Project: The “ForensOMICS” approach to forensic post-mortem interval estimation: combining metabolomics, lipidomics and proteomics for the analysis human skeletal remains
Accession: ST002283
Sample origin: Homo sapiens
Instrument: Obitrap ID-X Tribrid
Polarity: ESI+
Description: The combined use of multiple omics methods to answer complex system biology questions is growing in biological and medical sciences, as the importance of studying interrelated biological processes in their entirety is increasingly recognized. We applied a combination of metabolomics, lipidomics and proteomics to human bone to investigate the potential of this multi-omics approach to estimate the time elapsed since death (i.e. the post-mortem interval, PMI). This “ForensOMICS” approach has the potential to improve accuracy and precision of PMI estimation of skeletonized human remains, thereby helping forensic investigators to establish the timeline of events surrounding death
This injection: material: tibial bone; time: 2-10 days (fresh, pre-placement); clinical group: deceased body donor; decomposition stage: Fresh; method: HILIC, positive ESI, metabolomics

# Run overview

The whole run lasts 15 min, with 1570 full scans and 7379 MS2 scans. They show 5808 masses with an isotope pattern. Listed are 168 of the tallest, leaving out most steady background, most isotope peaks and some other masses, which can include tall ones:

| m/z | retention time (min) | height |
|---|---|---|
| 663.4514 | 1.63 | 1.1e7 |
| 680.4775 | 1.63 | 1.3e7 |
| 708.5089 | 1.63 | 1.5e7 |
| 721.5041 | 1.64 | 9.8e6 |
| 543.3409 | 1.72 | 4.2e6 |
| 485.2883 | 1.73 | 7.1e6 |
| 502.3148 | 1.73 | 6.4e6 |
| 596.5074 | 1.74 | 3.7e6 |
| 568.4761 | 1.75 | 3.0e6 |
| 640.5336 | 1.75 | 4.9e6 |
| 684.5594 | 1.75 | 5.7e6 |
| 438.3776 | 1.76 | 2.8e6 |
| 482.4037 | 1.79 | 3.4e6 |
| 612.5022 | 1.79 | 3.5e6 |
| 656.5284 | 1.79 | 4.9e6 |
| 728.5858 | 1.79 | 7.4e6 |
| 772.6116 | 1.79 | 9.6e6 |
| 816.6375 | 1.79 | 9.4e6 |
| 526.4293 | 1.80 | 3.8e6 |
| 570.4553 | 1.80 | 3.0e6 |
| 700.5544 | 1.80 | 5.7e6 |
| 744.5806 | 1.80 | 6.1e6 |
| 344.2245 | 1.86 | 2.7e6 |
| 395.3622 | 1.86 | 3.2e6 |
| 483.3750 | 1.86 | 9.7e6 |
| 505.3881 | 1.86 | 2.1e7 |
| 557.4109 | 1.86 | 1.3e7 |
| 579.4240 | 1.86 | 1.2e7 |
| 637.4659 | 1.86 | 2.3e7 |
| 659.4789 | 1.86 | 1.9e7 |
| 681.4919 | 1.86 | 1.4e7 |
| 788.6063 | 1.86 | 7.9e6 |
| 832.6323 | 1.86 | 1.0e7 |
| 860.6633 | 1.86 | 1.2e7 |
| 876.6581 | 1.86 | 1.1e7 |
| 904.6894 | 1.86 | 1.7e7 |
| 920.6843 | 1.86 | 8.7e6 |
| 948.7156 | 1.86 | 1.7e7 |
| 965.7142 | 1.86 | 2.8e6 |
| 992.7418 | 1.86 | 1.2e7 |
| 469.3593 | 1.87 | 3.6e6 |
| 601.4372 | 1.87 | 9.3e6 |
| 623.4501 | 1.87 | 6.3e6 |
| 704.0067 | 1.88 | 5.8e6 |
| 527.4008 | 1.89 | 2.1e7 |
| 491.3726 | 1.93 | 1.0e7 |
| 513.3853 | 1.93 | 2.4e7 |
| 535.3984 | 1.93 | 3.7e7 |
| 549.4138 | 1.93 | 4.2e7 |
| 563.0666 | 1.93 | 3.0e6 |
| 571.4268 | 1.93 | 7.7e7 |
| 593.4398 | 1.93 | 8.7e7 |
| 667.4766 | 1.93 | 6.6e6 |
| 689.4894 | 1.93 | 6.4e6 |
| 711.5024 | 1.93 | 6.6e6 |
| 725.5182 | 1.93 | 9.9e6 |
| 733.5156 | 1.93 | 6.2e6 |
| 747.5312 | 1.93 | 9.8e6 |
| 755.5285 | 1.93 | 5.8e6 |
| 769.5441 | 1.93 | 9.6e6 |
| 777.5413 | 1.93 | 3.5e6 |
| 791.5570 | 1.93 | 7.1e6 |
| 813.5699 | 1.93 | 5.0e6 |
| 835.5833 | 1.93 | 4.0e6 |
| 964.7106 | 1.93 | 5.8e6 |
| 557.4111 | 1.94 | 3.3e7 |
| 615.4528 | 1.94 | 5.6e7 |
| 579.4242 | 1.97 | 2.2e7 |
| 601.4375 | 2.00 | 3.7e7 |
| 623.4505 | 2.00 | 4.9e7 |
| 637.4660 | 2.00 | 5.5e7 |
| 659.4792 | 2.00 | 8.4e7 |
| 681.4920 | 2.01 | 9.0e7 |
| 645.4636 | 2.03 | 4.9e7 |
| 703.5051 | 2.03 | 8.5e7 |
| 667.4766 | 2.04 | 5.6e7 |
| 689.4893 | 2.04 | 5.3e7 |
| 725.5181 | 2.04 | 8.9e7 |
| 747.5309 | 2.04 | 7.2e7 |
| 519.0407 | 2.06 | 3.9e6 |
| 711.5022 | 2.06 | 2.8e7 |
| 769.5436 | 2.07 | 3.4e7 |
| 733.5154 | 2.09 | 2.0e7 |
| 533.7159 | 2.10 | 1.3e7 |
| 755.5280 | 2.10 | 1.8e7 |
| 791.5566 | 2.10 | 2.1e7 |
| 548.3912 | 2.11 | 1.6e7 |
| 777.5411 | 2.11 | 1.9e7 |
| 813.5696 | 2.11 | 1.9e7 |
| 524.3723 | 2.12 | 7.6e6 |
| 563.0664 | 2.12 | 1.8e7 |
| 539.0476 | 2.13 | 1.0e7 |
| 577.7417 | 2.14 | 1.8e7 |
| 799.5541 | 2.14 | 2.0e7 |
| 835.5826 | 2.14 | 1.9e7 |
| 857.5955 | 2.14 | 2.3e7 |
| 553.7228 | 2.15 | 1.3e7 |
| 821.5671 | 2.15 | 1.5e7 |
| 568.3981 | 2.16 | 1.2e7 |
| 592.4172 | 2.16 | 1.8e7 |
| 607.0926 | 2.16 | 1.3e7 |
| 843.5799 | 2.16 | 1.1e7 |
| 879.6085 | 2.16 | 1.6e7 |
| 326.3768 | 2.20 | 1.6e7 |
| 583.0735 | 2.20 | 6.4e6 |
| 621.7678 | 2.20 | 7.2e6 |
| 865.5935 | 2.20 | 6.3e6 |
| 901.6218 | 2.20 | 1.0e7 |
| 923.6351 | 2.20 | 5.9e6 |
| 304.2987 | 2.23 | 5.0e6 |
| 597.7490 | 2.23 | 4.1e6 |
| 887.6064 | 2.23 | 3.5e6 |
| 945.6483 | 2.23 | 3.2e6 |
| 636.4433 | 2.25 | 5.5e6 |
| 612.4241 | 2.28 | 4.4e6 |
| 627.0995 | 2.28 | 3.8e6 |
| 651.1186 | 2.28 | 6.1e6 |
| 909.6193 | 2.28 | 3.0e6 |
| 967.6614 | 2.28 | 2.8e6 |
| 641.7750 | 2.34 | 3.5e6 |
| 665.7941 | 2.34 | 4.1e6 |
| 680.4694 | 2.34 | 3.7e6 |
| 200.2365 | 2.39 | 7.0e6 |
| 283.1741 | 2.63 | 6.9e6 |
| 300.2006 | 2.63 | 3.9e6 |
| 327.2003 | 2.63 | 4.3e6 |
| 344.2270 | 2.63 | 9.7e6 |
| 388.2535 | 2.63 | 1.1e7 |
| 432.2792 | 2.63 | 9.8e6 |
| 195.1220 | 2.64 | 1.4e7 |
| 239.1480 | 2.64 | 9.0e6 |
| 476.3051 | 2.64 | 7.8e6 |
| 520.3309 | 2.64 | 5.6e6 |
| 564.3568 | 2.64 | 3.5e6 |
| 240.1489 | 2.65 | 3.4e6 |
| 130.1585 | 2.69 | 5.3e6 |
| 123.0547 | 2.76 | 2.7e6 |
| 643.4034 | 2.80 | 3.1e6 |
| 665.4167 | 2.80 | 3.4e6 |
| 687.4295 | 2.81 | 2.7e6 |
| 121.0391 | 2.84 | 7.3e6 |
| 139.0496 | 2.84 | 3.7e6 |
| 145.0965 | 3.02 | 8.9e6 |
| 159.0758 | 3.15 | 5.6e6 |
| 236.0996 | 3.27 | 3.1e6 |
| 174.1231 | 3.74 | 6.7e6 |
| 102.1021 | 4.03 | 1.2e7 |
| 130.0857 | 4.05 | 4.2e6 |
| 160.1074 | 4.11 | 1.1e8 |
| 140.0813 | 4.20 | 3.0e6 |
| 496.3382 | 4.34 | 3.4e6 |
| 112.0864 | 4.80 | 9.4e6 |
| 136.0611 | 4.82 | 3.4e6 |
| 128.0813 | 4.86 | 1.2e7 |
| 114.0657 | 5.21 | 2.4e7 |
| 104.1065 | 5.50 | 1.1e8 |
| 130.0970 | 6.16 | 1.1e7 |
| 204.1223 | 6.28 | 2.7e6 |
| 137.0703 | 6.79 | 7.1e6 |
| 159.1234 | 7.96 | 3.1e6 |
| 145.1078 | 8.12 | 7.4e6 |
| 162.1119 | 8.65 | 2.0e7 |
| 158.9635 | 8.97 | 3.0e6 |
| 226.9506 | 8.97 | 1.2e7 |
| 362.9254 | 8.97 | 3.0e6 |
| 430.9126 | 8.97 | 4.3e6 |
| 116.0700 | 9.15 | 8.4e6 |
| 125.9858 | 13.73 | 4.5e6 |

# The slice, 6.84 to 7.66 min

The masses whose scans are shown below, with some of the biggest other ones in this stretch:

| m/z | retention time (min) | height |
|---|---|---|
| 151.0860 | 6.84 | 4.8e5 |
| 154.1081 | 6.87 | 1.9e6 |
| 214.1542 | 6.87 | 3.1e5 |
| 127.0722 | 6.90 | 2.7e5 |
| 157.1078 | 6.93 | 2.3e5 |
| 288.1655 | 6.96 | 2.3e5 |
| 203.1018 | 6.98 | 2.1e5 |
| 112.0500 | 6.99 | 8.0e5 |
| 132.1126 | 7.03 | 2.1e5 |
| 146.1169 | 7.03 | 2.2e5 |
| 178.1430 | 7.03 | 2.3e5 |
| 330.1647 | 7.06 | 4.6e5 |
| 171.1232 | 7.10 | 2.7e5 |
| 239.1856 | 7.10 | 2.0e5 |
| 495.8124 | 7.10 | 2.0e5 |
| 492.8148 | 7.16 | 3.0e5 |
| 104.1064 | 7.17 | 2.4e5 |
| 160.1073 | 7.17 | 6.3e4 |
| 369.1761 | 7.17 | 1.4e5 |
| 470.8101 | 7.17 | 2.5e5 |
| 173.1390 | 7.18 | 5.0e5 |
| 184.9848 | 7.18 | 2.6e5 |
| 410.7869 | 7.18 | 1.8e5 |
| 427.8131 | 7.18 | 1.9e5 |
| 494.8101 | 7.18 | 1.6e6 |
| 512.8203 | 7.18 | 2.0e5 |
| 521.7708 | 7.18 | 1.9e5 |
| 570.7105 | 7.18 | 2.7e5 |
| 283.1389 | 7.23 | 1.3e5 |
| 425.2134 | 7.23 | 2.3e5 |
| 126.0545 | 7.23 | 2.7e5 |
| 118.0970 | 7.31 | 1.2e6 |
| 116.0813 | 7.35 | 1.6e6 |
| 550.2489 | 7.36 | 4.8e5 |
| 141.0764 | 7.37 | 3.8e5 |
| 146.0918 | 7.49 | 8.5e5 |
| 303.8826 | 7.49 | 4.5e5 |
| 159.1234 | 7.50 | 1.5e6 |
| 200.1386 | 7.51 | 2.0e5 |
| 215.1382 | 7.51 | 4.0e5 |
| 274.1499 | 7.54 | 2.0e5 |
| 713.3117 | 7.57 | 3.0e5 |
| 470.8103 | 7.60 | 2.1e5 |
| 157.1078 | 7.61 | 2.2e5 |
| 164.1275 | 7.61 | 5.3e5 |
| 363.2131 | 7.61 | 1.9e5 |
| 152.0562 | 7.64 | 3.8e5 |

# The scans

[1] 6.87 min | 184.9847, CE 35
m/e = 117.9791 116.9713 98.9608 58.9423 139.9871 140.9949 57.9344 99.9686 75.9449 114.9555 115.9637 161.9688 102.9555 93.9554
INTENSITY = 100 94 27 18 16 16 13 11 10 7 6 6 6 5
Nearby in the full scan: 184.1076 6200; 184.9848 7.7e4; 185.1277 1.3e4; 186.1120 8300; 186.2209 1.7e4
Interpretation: Likely inorganic or metal-containing ion. (p = 0.80)

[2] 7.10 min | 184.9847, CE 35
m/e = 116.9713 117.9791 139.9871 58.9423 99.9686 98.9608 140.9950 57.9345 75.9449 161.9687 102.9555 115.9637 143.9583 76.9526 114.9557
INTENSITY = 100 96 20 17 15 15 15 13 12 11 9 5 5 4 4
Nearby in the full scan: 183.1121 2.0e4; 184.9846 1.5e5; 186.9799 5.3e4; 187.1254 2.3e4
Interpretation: Likely inorganic or metal-containing ion. (p = 0.80)

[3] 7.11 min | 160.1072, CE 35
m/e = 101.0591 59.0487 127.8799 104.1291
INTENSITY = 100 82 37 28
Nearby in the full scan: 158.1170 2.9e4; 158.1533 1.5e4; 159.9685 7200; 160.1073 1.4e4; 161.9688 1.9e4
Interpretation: [M+H]+ of C6H13N3O2; a weak lead is Guanidinobutyric acid methyl ester, COC(=O)CCCNC(=N)N or something close to it. (p = 0.54).
Peak formulas, by exact mass: m/z 59.0487 C3H7O+ loss of C3H7N3O; m/z 101.0591 C5H9O2+ loss of CH5N3
Ranked candidates for C6H13N3O2 [M+H]+: Guanidinobutyric acid methyl ester, COC(=O)CCCNC(=N)N: 0.47; delta-guanidinovaleric acid, N=C(N)NCCCCC(=O)O: 0.05; something else: 0.48

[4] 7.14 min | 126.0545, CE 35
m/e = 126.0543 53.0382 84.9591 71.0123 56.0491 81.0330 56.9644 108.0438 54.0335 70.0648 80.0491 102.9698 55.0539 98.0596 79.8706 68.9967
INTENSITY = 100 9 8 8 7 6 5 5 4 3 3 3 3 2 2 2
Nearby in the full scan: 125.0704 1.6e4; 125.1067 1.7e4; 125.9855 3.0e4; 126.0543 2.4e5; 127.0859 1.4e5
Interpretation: Likely formula C6H7NO2 ([M+H]+, ion C6H8NO2+). (p = 0.79).
Peak formulas, by exact mass: m/z 53.0382 C4H5+ loss of C2H3NO2; m/z 54.0335 C3H4N+ loss of C3H4O2; m/z 55.0539 C4H7+ loss of C2HNO2; m/z 56.0491 C3H6N+ loss of C3H2O2; m/z 68.9967 C3HO2+ loss of C3H7N; m/z 70.0648 C4H8N+ loss of C2O2; m/z 71.0123 C3H3O2+ loss of C3H5N; m/z 80.0491 C5H6N+ loss of CH2O2; m/z 81.0330 C5H5O+ loss of CH3NO; m/z 98.0596 C5H8NO+ loss of CO; m/z 108.0438 C6H6NO+ loss of H2O; m/z 126.0543 C6H8NO2+ (precursor)
Ranked candidates for C6H7NO2 [M+H]+: 7-methyl-4H-1,4-oxazepin-5-one, CC1=CC(=O)NC=CO1: 0.09; 2-methyl-4H-1,4-oxazepin-5-one, CC1=CNC(=O)C=CO1: 0.06; Cc1occc(=O)c1N (in silico): 0.04; 2-methyl-1,4-oxazepin-6-ol, CC1=CN=CC(O)=CO1: 0.03; Cc1c(N)occc1=O (in silico): 0.03; something else: 0.75

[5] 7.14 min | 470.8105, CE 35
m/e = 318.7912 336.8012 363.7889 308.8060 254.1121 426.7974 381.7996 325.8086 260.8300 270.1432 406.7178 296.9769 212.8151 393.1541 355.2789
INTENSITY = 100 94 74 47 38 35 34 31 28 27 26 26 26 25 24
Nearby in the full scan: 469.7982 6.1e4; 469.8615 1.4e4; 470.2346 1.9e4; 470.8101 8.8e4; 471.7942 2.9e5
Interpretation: Likely inorganic or metal-containing ion. (p = 0.65)

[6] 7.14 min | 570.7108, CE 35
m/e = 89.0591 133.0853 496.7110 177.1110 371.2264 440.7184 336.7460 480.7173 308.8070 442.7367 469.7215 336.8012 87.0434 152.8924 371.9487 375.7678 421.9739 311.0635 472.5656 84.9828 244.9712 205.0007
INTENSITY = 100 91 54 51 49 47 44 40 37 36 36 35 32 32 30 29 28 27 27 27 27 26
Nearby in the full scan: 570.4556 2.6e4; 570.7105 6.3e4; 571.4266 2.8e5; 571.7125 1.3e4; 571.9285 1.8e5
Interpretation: Likely inorganic or metal-containing ion. (p = 0.65)

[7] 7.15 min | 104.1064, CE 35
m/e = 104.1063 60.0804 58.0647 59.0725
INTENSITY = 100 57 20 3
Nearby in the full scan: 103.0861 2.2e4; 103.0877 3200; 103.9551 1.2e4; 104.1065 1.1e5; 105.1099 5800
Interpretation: Tentatively Choline, C[N+](C)(C)CCO (C5H14NO, [M]+). (p = 0.58). Class: Organonitrogen compounds.
Peak formulas, by exact mass: m/z 58.0647 C3H8N+ loss of C2H6O; m/z 60.0804 C3H10N+ loss of C2H4O; m/z 104.1063 C5H14NO+ (precursor)
Ranked candidates for C5H14NO [M]+: Choline, C[N+](C)(C)CCO: 0.58; something else: 0.42

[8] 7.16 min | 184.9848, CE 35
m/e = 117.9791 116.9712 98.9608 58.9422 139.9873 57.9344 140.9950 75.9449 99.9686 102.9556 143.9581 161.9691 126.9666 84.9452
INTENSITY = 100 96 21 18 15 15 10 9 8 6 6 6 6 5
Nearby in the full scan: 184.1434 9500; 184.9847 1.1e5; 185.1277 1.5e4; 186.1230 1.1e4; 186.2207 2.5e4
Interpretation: Likely inorganic or metal-containing ion. (p = 0.80)

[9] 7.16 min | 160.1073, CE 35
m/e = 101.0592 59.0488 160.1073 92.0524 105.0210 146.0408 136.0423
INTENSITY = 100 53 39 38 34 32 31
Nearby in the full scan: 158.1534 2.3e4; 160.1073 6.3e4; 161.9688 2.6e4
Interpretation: Likely formula C6H13N3O2 ([M+H]+, ion C6H14N3O2+). (p = 0.88).
Peak formulas, by exact mass: m/z 59.0488 C3H7O+ loss of C3H7N3O; m/z 101.0592 C5H9O2+ loss of CH5N3; m/z 160.1073 C6H14N3O2+ (precursor)
Ranked candidates for C6H13N3O2 [M+H]+: Guanidinobutyric acid methyl ester, COC(=O)CCCNC(=N)N: 0.25; delta-guanidinovaleric acid, N=C(N)NCCCCC(=O)O: 0.06; something else: 0.69

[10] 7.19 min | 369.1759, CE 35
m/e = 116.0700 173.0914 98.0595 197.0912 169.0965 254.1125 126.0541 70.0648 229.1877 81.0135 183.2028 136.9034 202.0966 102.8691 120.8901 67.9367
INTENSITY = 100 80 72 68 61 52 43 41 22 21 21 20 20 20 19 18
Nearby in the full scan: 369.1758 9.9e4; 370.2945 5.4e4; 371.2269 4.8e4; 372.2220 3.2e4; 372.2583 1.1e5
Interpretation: Likely formula C16H24N4O6 ([M+H]+, ion C16H25N4O6+). (p = 0.93).
Peak formulas, by exact mass: m/z 70.0648 C4H8N+; m/z 98.0595 C5H8NO+; m/z 116.0700 C5H10NO2+; m/z 126.0541 C6H8NO2+; m/z 169.0965 C8H13N2O2+; m/z 173.0914 C7H13N2O3+ loss of C9H12N2O3; m/z 197.0912 C9H13N2O3+ loss of C7H12N2O3; m/z 202.0966 C11H12N3O+ loss of C5H13NO5; m/z 254.1125 C11H16N3O4+ loss of C5H9NO2
Ranked candidates for C16H24N4O6 [M+H]+: CC(NC(=O)C1CCCN1C=O)C(=O)NCC(=O)N1CCCC1C(=O)O (in silico): 0.22; something else: 0.78

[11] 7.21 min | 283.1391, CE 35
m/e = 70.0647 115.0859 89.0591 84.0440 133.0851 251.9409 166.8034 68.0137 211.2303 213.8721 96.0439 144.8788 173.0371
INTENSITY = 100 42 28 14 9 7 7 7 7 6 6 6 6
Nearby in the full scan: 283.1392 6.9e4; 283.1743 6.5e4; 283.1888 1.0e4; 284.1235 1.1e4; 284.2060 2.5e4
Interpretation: Ion formula C12H19N4O4+; adduct and structure open. (p = 0.99).
Peak formulas, by exact mass: m/z 68.0137 C3H2NO+; m/z 70.0647 C4H8N+; m/z 84.0440 C4H6NO+ loss of C8H13N3O3; m/z 89.0591 C4H9O2+ loss of C8H10N4O2; m/z 96.0439 C5H6NO+ loss of C7H13N3O3; m/z 115.0859 C5H11N2O+ loss of C7H8N2O3; m/z 133.0851 C6H13O3+ loss of C6H6N4O
Ranked candidates for C12H18N4O4 [M+H]+: NC(=O)C1CCCN1C(=O)CNC(=O)C1CCC(=O)N1: 0.21; something else: 0.79

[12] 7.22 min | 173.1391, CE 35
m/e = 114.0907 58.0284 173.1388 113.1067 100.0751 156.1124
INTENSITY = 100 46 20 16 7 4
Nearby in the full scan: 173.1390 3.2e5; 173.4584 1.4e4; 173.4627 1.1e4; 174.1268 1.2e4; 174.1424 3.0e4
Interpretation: Likely formula C7H16N4O ([M+H]+, ion C7H17N4O+). (p = 0.99). Class: Carboxylic acids and derivatives.
Peak formulas, by exact mass: m/z 58.0284 C2H4NO+ loss of C5H13N3; m/z 100.0751 C5H10NO+ loss of C2H7N3; m/z 113.1067 C6H13N2+ loss of CH4N2O; m/z 114.0907 C6H12NO+ loss of CH5N3; m/z 156.1124 C7H14N3O+ loss of NH3; m/z 173.1388 C7H17N4O+ (precursor)
Ranked candidates for C7H16N4O [M+H]+: 5-(diaminomethylideneamino)-N-methylpentanamide, CNC(=O)CCCCN=C(N)N: 0.43; something else: 0.57

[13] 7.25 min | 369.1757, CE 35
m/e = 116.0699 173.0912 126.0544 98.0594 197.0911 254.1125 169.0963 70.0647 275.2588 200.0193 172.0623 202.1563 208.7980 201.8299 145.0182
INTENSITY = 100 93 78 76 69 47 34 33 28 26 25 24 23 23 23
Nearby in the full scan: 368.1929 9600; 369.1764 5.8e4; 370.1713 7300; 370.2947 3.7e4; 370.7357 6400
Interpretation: Likely formula C16H24N4O6 ([M+H]+, ion C16H25N4O6+). (p = 0.93).
Peak formulas, by exact mass: m/z 70.0647 C4H8N+; m/z 98.0594 C5H8NO+; m/z 116.0699 C5H10NO2+; m/z 126.0544 C6H8NO2+; m/z 169.0963 C8H13N2O2+; m/z 172.0623 C10H8N2O+•; m/z 173.0912 C7H13N2O3+ loss of C9H12N2O3; m/z 197.0911 C9H13N2O3+ loss of C7H12N2O3; m/z 254.1125 C11H16N3O4+ loss of C5H9NO2
Ranked candidates for C16H24N4O6 [M+H]+: CC(NC(=O)C1CCCN1C=O)C(=O)NCC(=O)N1CCCC1C(=O)O (in silico): 0.22; something else: 0.78

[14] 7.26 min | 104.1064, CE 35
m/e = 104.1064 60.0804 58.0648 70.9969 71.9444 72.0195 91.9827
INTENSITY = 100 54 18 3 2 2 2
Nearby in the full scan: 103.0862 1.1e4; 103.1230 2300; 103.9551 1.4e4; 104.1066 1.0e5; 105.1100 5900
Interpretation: Ion formula C5H14NO+; adduct and structure open. (p = 0.99). Class: Organonitrogen compounds.
Peak formulas, by exact mass: m/z 58.0648 C3H8N+ loss of C2H6O; m/z 60.0804 C3H10N+ loss of C2H4O; m/z 104.1064 C5H14NO+ (precursor)

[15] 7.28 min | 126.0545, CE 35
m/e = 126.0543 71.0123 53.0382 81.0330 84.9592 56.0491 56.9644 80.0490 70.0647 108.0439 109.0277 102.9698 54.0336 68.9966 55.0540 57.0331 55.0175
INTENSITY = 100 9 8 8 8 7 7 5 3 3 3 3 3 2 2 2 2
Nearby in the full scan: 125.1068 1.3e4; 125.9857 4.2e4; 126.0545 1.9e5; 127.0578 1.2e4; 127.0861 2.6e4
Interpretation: Ion formula C6H8NO2+; adduct and structure open. (p = 0.98).
Peak formulas, by exact mass: m/z 53.0382 C4H5+ loss of C2H3NO2; m/z 54.0336 C3H4N+ loss of C3H4O2; m/z 55.0175 C3H3O+ loss of C3H5NO; m/z 55.0540 C4H7+ loss of C2HNO2; m/z 56.0491 C3H6N+ loss of C3H2O2; m/z 57.0331 C3H5O+ loss of C3H3NO; m/z 68.9966 C3HO2+ loss of C3H7N; m/z 70.0647 C4H8N+ loss of C2O2; m/z 71.0123 C3H3O2+ loss of C3H5N; m/z 80.0490 C5H6N+ loss of CH2O2; m/z 81.0330 C5H5O+ loss of CH3NO; m/z 108.0439 C6H6NO+ loss of H2O; m/z 109.0277 C6H5O2+ loss of NH3; m/z 126.0543 C6H8NO2+ (precursor)

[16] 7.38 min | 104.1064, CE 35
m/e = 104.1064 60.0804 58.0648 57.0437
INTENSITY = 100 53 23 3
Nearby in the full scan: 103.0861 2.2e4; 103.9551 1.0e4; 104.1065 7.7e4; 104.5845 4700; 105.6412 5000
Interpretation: Ion formula C5H14NO+; adduct and structure open. (p = 0.92).
Peak formulas, by exact mass: m/z 58.0648 C3H8N+ loss of C2H6O; m/z 60.0804 C3H10N+ loss of C2H4O; m/z 104.1064 C5H14NO+ (precursor)

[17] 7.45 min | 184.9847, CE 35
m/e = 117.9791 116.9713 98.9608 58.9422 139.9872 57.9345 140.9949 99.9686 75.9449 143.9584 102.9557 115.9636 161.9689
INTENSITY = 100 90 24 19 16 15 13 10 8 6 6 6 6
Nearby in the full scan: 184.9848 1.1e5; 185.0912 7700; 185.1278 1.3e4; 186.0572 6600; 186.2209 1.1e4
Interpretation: Likely inorganic or metal-containing ion. (p = 0.80)

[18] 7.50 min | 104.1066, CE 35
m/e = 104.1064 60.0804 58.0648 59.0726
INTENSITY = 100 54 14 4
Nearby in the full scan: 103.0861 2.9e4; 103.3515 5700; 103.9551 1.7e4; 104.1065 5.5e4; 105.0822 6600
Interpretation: Tentatively Choline, C[N+](C)(C)CCO (C5H14NO, [M]+). (p = 0.58). Class: Organonitrogen compounds.
Peak formulas, by exact mass: m/z 58.0648 C3H8N+ loss of C2H6O; m/z 60.0804 C3H10N+ loss of C2H4O; m/z 104.1064 C5H14NO+ (precursor)
Ranked candidates for C5H14NO [M]+: Choline, C[N+](C)(C)CCO: 0.58; something else: 0.42

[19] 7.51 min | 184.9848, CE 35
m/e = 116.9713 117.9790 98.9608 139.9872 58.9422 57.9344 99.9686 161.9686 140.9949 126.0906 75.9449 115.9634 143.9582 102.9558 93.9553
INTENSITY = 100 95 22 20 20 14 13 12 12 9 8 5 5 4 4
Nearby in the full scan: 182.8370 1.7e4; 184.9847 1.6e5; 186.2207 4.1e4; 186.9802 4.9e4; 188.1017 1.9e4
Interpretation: Likely inorganic or metal-containing ion. (p = 0.80)

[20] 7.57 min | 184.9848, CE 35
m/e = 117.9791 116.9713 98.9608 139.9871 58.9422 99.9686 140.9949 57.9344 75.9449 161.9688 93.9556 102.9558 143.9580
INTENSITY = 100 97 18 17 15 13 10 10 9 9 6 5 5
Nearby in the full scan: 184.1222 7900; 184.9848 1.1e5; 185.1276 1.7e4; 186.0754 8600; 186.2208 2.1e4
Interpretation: Likely inorganic or metal-containing ion. (p = 0.80)

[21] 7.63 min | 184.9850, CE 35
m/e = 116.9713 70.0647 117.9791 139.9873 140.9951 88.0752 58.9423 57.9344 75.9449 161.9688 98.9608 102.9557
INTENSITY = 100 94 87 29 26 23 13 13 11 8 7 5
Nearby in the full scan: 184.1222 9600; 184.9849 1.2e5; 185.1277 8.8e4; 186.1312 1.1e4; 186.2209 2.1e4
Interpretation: Likely inorganic or metal-containing ion. (p = 0.80)

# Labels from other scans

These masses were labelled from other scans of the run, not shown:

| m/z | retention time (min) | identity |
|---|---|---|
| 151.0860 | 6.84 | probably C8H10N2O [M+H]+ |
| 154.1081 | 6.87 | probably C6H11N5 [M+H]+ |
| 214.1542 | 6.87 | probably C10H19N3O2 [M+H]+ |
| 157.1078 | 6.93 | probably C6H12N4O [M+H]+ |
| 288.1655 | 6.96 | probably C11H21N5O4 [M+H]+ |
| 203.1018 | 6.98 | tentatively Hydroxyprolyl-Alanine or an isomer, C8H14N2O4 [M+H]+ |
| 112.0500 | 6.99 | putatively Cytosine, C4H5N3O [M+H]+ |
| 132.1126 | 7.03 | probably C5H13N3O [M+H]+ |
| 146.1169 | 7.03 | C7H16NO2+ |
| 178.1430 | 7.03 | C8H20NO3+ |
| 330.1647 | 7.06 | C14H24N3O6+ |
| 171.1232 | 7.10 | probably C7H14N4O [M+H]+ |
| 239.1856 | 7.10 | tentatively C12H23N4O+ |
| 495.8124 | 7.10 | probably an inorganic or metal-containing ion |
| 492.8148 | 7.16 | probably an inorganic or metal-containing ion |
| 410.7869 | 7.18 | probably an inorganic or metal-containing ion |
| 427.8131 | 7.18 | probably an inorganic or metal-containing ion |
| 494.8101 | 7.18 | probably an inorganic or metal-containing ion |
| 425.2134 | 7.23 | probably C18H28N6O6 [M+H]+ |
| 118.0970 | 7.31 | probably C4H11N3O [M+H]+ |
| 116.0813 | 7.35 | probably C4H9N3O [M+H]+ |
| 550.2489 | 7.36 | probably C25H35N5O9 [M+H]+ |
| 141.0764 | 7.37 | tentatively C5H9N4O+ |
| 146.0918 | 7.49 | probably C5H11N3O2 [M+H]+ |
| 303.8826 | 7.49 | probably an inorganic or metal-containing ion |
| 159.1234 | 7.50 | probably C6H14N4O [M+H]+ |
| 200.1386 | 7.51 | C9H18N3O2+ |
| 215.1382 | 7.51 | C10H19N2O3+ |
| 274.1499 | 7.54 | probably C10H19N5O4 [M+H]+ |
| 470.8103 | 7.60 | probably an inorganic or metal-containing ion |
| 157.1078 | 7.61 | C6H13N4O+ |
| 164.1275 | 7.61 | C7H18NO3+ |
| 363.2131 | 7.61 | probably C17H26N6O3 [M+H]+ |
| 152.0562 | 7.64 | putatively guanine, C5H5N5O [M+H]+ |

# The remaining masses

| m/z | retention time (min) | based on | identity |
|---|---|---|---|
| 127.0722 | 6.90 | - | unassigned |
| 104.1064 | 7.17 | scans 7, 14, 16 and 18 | tentatively Choline, C5H14NO [M]+ |
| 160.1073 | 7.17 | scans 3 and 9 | tentatively Guanidinobutyric acid methyl ester or an isomer, C6H13N3O2 [M+H]+ |
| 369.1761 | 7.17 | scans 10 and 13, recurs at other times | probably C16H24N4O6 [M+H]+ (perhaps background, or a peak's tail) |
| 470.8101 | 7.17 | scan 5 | probably an inorganic or metal-containing ion |
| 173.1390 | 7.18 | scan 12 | probably C7H16N4O [M+H]+ |
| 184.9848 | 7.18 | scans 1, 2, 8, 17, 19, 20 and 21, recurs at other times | probably an inorganic or metal-containing ion (perhaps background, or a peak's tail) |
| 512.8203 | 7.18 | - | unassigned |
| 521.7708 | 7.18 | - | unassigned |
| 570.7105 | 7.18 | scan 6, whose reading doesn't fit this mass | unassigned |
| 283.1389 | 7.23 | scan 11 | C12H19N4O4+ |
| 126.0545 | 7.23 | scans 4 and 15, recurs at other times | probably C6H7NO2 [M+H]+ (perhaps background, or a peak's tail) |
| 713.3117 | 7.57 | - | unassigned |